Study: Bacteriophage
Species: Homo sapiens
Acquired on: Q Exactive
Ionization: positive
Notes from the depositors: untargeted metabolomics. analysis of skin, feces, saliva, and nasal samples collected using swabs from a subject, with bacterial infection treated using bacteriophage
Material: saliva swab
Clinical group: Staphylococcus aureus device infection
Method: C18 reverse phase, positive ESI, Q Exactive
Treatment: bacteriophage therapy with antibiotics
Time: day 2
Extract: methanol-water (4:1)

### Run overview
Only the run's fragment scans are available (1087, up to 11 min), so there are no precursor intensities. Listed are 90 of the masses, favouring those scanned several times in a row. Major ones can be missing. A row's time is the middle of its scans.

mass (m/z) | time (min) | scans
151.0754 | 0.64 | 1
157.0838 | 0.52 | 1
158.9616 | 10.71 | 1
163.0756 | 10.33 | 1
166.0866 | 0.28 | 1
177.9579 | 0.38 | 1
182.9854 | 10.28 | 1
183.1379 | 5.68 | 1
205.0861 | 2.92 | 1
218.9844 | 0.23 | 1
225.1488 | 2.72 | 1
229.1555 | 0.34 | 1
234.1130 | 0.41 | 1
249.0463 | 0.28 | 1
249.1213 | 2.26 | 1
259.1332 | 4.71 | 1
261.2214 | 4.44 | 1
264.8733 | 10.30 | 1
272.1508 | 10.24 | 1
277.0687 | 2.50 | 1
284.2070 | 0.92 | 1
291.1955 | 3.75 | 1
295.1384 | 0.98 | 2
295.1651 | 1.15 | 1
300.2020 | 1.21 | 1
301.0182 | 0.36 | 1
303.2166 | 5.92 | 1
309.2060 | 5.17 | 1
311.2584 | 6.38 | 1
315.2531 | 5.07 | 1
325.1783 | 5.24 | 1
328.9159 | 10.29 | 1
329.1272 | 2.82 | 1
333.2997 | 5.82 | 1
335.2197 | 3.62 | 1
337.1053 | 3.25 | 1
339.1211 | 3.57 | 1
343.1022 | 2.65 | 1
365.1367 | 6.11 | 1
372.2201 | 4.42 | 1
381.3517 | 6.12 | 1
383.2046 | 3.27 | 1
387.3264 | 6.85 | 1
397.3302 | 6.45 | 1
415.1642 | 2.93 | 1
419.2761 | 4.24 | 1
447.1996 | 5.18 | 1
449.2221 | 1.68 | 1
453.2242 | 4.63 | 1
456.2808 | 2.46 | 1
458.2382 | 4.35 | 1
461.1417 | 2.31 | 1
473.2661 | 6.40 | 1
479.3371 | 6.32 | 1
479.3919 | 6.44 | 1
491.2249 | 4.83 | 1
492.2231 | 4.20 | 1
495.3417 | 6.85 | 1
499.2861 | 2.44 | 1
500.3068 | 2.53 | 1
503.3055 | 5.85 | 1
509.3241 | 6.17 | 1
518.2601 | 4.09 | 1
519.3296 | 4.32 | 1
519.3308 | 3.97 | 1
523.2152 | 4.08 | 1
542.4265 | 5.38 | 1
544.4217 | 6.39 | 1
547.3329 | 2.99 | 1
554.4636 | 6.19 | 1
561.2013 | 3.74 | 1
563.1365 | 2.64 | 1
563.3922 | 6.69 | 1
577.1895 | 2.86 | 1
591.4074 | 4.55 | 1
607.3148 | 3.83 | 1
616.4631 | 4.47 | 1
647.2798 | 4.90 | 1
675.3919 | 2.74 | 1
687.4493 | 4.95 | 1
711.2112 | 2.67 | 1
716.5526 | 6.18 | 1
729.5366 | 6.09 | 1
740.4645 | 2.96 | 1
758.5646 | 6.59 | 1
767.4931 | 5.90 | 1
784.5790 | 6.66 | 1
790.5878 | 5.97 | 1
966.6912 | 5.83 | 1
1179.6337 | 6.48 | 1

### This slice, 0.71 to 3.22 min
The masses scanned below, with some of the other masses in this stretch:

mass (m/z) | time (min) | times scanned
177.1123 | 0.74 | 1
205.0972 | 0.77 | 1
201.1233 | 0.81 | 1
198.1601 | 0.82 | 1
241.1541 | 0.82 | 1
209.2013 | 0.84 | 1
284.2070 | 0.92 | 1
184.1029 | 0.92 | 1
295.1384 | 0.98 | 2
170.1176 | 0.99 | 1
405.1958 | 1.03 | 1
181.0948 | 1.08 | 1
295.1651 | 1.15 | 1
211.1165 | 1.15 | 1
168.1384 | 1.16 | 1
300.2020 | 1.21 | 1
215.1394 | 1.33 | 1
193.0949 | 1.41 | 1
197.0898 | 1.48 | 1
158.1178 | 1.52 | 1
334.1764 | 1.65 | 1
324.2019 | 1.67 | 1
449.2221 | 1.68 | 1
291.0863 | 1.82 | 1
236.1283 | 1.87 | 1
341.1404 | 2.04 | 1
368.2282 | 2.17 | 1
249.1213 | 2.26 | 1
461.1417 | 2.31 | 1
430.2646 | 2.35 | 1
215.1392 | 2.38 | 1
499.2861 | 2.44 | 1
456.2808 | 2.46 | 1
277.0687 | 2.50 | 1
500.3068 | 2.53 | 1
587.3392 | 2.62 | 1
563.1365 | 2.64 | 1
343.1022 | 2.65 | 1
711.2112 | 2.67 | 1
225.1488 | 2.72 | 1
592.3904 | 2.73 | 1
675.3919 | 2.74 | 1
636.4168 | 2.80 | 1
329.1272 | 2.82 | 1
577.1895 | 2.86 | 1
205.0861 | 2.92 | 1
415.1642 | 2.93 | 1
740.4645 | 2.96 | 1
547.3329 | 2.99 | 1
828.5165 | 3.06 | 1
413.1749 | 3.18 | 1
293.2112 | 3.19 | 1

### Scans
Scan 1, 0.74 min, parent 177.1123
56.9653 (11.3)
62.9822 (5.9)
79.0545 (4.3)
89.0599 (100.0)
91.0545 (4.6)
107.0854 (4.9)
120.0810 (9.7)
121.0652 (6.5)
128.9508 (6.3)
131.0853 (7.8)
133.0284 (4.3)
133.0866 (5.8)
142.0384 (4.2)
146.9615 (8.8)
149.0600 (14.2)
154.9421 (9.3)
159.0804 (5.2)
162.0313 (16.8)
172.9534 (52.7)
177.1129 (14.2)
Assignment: Peaks explained: 133.0866 C6H13O3+, 91.0545 C7H7+, 89.0599 C4H9O2+, 79.0545 C6H7+. Ion formula C8H17O4+; adduct and structure open.

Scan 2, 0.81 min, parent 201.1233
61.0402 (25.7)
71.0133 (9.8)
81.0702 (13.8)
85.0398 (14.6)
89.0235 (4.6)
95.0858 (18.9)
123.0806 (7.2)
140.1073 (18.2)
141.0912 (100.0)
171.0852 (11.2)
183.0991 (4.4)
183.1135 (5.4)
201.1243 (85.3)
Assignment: Assigned ions: 141.0912 C8H13O2+, 140.1073 C8H14NO+, 95.0858 C7H11+. Ion formula C9H17N2O3+; adduct and structure open.

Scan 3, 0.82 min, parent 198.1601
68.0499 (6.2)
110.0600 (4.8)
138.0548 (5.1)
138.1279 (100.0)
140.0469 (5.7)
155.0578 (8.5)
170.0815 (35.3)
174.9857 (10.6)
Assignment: Low-mass fragments fit 138.1279 C9H16N+, 68.0499 C4H6N+. Formula: undetermined. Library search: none.

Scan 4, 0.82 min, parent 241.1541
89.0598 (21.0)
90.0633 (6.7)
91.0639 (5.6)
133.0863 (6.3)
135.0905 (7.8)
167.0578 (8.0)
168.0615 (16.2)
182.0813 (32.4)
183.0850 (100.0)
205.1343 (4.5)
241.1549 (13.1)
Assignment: Losses from the precursor: C3H9N to 182.0813. Low-mass fragments fit 133.0863 C6H13O3+, 89.0598 C4H9O2+. Possible markers: 89.0598 (polyethylene glycol unit). Formula: undetermined. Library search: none.

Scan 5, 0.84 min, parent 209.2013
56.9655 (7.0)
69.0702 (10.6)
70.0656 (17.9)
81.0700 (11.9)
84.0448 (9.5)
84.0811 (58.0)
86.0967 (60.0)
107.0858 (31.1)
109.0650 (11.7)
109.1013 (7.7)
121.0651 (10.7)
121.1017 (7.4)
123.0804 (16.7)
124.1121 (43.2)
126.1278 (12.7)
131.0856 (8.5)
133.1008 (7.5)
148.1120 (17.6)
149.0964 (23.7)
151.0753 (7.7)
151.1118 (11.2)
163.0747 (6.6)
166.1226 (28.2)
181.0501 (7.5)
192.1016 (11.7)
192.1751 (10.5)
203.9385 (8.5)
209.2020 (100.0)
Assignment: Assigned ions: 126.1278 C8H16N+, 124.1121 C8H14N+, 107.0858 C8H11+, 86.0967 C5H12N+, 84.0811 C5H10N+, 70.0656 C4H8N+. Ion formula C13H25N2+; adduct and structure open.

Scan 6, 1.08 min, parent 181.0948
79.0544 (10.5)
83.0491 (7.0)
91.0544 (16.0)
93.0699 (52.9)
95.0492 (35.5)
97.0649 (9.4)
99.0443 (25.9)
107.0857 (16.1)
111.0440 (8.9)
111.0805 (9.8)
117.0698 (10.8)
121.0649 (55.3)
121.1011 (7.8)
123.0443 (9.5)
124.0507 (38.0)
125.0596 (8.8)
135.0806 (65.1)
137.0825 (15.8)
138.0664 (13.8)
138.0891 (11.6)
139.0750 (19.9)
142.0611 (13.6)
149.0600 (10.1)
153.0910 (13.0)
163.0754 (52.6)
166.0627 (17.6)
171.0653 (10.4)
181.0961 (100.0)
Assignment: Losses from the precursor: HNCO to 138.0891. Low-mass fragments fit 138.0664 C6H8N3O+, 137.0825 C6H9N4+, 124.0507 C5H6N3O+, 111.0805 C7H11O+, 99.0443 C5H7O2+. Formula: undetermined. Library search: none.

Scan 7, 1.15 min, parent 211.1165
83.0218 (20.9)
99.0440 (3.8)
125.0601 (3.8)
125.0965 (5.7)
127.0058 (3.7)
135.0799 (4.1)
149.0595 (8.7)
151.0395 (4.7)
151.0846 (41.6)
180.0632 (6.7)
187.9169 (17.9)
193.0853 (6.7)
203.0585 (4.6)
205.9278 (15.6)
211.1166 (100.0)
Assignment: Low-mass fragments fit 125.0965 C8H13O+. Formula: undetermined. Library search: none.

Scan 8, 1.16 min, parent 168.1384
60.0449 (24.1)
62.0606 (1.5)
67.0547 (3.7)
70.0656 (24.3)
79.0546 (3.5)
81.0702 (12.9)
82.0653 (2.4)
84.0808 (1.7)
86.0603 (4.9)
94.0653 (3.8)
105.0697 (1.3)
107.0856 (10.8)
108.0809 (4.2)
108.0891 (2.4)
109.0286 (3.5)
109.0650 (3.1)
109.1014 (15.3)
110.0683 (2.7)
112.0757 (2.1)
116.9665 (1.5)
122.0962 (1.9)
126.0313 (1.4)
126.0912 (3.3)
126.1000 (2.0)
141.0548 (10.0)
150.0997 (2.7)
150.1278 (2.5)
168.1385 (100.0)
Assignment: Assigned ions: 109.1014 C8H13+, 81.0702 C6H9+, 70.0656 C4H8N+, 60.0449 C2H6NO+. Ion formula C10H18NO+; adduct and structure open.

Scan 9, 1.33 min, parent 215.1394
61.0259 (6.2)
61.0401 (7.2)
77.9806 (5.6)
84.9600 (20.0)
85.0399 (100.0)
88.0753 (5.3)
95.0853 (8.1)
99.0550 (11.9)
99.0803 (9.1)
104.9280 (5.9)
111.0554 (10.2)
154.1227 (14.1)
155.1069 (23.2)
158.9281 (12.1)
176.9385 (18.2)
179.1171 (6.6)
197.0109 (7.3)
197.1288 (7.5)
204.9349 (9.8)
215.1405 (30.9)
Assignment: Assigned ions: 155.1069 C9H15O2+, 154.1227 C9H16NO+, 99.0550 C4H7N2O+, 85.0399 C3H5N2O+. C10H19N2O3+; most likely C10H18N2O3 as [M+H]+. No structure assigned.
Ranked candidates for C10H18N2O3 [M+H]+:
Dethiobiotin, CC1NC(=O)NC1CCCCCC(=O)O (0.38)
something else (0.62)

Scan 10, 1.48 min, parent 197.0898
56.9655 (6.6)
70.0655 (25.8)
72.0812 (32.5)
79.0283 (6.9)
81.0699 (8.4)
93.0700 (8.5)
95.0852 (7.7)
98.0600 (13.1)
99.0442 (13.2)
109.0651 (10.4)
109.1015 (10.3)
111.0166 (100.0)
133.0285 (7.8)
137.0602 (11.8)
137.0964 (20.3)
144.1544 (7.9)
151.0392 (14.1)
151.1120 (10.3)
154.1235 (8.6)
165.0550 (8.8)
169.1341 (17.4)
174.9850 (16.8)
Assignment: Low-mass fragments fit 99.0442 C5H7O2+, 98.0600 C5H8NO+, 95.0852 C7H11+, 72.0812 C4H10N+, 70.0655 C4H8N+. Possible markers: 70.0655 (proline immonium). Formula: undetermined. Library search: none.

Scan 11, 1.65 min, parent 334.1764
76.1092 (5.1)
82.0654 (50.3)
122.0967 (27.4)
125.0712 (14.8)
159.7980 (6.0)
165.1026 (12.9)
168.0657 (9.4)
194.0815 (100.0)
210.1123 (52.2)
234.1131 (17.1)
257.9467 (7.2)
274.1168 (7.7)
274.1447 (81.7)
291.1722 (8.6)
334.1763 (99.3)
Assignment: Assigned product ions: 274.1447 C16H20NO3+, 210.1123 C11H16NO3+, 194.0815 C10H12NO3+, 82.0654 C5H8N+. C17H24N3O4+; most likely C17H23N3O4 as [M+H]+. No structure assigned.

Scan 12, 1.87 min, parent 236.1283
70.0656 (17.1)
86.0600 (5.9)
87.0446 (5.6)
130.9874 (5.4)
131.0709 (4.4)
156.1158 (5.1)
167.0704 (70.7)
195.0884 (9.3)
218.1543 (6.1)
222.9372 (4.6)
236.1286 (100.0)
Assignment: Peaks explained: 167.0704 C9H11O3+, 131.0709 C6H11O3+, 87.0446 C4H7O2+, 86.0600 C4H8NO+, 70.0656 C4H8N+. Ion formula C13H18NO3+; adduct and structure open.

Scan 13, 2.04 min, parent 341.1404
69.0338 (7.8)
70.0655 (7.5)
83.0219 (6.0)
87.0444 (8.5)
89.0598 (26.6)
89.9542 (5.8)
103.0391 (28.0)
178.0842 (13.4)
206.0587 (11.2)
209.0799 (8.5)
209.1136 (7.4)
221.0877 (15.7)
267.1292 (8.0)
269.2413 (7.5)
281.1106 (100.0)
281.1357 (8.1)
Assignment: Low-mass fragments fit 103.0391 C4H7O3+, 89.0598 C4H9O2+, 87.0444 C4H7O2+, 70.0655 C4H8N+, 69.0338 C4H5O+. Possible markers: 89.0598 (polyethylene glycol unit). Formula: undetermined. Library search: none.

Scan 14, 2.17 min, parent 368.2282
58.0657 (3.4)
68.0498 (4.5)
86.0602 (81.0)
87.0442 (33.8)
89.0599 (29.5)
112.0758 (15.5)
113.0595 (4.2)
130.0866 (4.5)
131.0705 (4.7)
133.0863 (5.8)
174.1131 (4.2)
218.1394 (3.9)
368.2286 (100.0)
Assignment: Fragment formulas: 89.0599 C4H9O2+, 87.0442 C4H7O2+, 86.0602 C4H8NO+. Ion formula probably C16H34NO8+.

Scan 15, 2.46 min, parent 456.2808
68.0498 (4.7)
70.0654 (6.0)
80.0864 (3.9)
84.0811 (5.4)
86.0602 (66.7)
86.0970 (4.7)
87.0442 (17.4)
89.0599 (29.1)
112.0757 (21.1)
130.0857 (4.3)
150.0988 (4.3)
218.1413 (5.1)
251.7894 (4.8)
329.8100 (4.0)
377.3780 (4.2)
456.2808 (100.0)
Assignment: Ion formula C20H42NO10+; adduct and structure open. Another ion of the same compound would help confirm this.

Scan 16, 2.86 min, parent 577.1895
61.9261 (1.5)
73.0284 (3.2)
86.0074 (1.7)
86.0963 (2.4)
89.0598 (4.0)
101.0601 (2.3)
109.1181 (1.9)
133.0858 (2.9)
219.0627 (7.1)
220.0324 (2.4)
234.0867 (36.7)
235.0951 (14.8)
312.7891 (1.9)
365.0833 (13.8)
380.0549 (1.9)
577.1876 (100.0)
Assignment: Fragment formulas: 235.0951 C11H16NaO4+, 219.0627 C10H12NaO4+, 89.0598 C4H9O2+, 73.0284 C3H5O2+. C26H34NaO13+; most likely C26H34O13 as [M+Na]+. No structure assigned. Class: Tannins.
Ranked candidates for C26H34O13 [M+Na]+:
COc1cc(C(=O)OCC2OC(Oc3c(OC)cc(CCCO)cc3OC)C(O)C(O)C2O)cc(OC)c1O (in silico) (0.20)
something else (0.80)

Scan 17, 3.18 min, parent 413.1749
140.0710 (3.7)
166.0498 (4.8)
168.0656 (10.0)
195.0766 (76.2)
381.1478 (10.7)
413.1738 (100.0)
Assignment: Losses from the precursor: CH4O to 381.1478. Low-mass fragments fit 168.0656 C8H10NO3+. Formula: undetermined. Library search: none.

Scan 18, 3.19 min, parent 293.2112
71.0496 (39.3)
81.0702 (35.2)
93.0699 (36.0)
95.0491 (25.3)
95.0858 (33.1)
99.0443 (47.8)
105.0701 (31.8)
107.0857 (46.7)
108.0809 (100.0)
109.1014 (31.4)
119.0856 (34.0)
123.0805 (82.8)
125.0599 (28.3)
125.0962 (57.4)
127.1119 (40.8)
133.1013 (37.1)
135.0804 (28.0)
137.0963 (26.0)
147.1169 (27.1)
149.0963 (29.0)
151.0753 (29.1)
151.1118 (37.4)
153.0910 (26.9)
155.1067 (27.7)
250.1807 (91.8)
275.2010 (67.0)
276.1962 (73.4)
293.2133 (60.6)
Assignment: Losses from the precursor: H2O to 275.2010. Low-mass fragments fit 127.1119 C8H15O+, 125.0962 C8H13O+, 123.0805 C8H11O+, 107.0857 C8H11+, 99.0443 C5H7O2+. Formula: undetermined. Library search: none.

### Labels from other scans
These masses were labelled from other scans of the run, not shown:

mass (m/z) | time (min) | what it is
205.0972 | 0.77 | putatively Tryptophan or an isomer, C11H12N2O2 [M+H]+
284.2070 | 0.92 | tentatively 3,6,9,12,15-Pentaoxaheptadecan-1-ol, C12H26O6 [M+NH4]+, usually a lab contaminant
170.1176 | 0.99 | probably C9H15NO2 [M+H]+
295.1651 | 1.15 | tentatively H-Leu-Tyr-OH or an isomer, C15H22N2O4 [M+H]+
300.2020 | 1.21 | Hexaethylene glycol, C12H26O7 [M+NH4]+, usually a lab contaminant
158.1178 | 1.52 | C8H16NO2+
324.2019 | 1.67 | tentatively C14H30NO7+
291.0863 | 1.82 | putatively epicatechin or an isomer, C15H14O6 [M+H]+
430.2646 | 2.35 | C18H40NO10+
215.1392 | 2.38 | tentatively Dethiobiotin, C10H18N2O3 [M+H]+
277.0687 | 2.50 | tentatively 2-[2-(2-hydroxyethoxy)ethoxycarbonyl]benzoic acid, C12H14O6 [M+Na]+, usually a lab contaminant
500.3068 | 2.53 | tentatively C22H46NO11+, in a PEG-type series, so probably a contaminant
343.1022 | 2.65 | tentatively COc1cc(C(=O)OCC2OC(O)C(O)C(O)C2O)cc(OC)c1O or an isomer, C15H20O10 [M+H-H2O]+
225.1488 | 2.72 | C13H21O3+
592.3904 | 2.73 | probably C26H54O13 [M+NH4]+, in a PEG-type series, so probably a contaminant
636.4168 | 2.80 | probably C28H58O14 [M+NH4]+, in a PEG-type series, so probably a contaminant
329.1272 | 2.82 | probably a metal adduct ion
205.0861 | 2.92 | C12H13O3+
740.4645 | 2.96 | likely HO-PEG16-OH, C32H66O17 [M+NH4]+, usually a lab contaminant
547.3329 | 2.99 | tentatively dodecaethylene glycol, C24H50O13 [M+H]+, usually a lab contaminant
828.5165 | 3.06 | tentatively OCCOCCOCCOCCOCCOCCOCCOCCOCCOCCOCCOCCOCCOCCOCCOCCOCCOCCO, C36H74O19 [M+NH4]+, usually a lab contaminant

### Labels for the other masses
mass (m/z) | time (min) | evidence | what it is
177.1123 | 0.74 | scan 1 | C8H17O4+
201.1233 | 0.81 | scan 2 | C9H17N2O3+
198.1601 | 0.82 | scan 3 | not assigned
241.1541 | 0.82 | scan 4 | not assigned
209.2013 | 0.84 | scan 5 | C13H25N2+
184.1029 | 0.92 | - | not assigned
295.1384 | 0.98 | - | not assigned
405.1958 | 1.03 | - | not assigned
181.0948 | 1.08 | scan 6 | not assigned
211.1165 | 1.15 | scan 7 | not assigned
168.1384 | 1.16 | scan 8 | C10H18NO+
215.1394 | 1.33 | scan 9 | probably C10H18N2O3 [M+H]+
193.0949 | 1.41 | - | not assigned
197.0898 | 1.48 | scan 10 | not assigned
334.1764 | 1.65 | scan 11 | probably C17H23N3O4 [M+H]+
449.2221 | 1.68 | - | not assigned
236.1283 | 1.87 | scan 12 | C13H18NO3+
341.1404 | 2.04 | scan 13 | not assigned
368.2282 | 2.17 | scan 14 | tentatively C16H34NO8+, in a PEG-type series, so probably a contaminant
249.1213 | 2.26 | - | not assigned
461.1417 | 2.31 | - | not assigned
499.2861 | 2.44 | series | probably a PEG-type polymer or detergent, one of a series 44.026 Da apart in neutral mass
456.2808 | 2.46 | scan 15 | probably C20H42NO10+, in a PEG-type series, so probably a contaminant
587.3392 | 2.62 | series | probably a PEG-type polymer or detergent, one of a series 44.026 Da apart in neutral mass
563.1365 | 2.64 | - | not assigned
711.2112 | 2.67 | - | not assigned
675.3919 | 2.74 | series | probably a PEG-type polymer or detergent, one of a series 44.026 Da apart in neutral mass
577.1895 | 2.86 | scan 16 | probably C26H34O13 [M+Na]+
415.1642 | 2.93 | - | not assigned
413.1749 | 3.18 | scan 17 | not assigned
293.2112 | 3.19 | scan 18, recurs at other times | not assigned (perhaps background, or a peak's tail)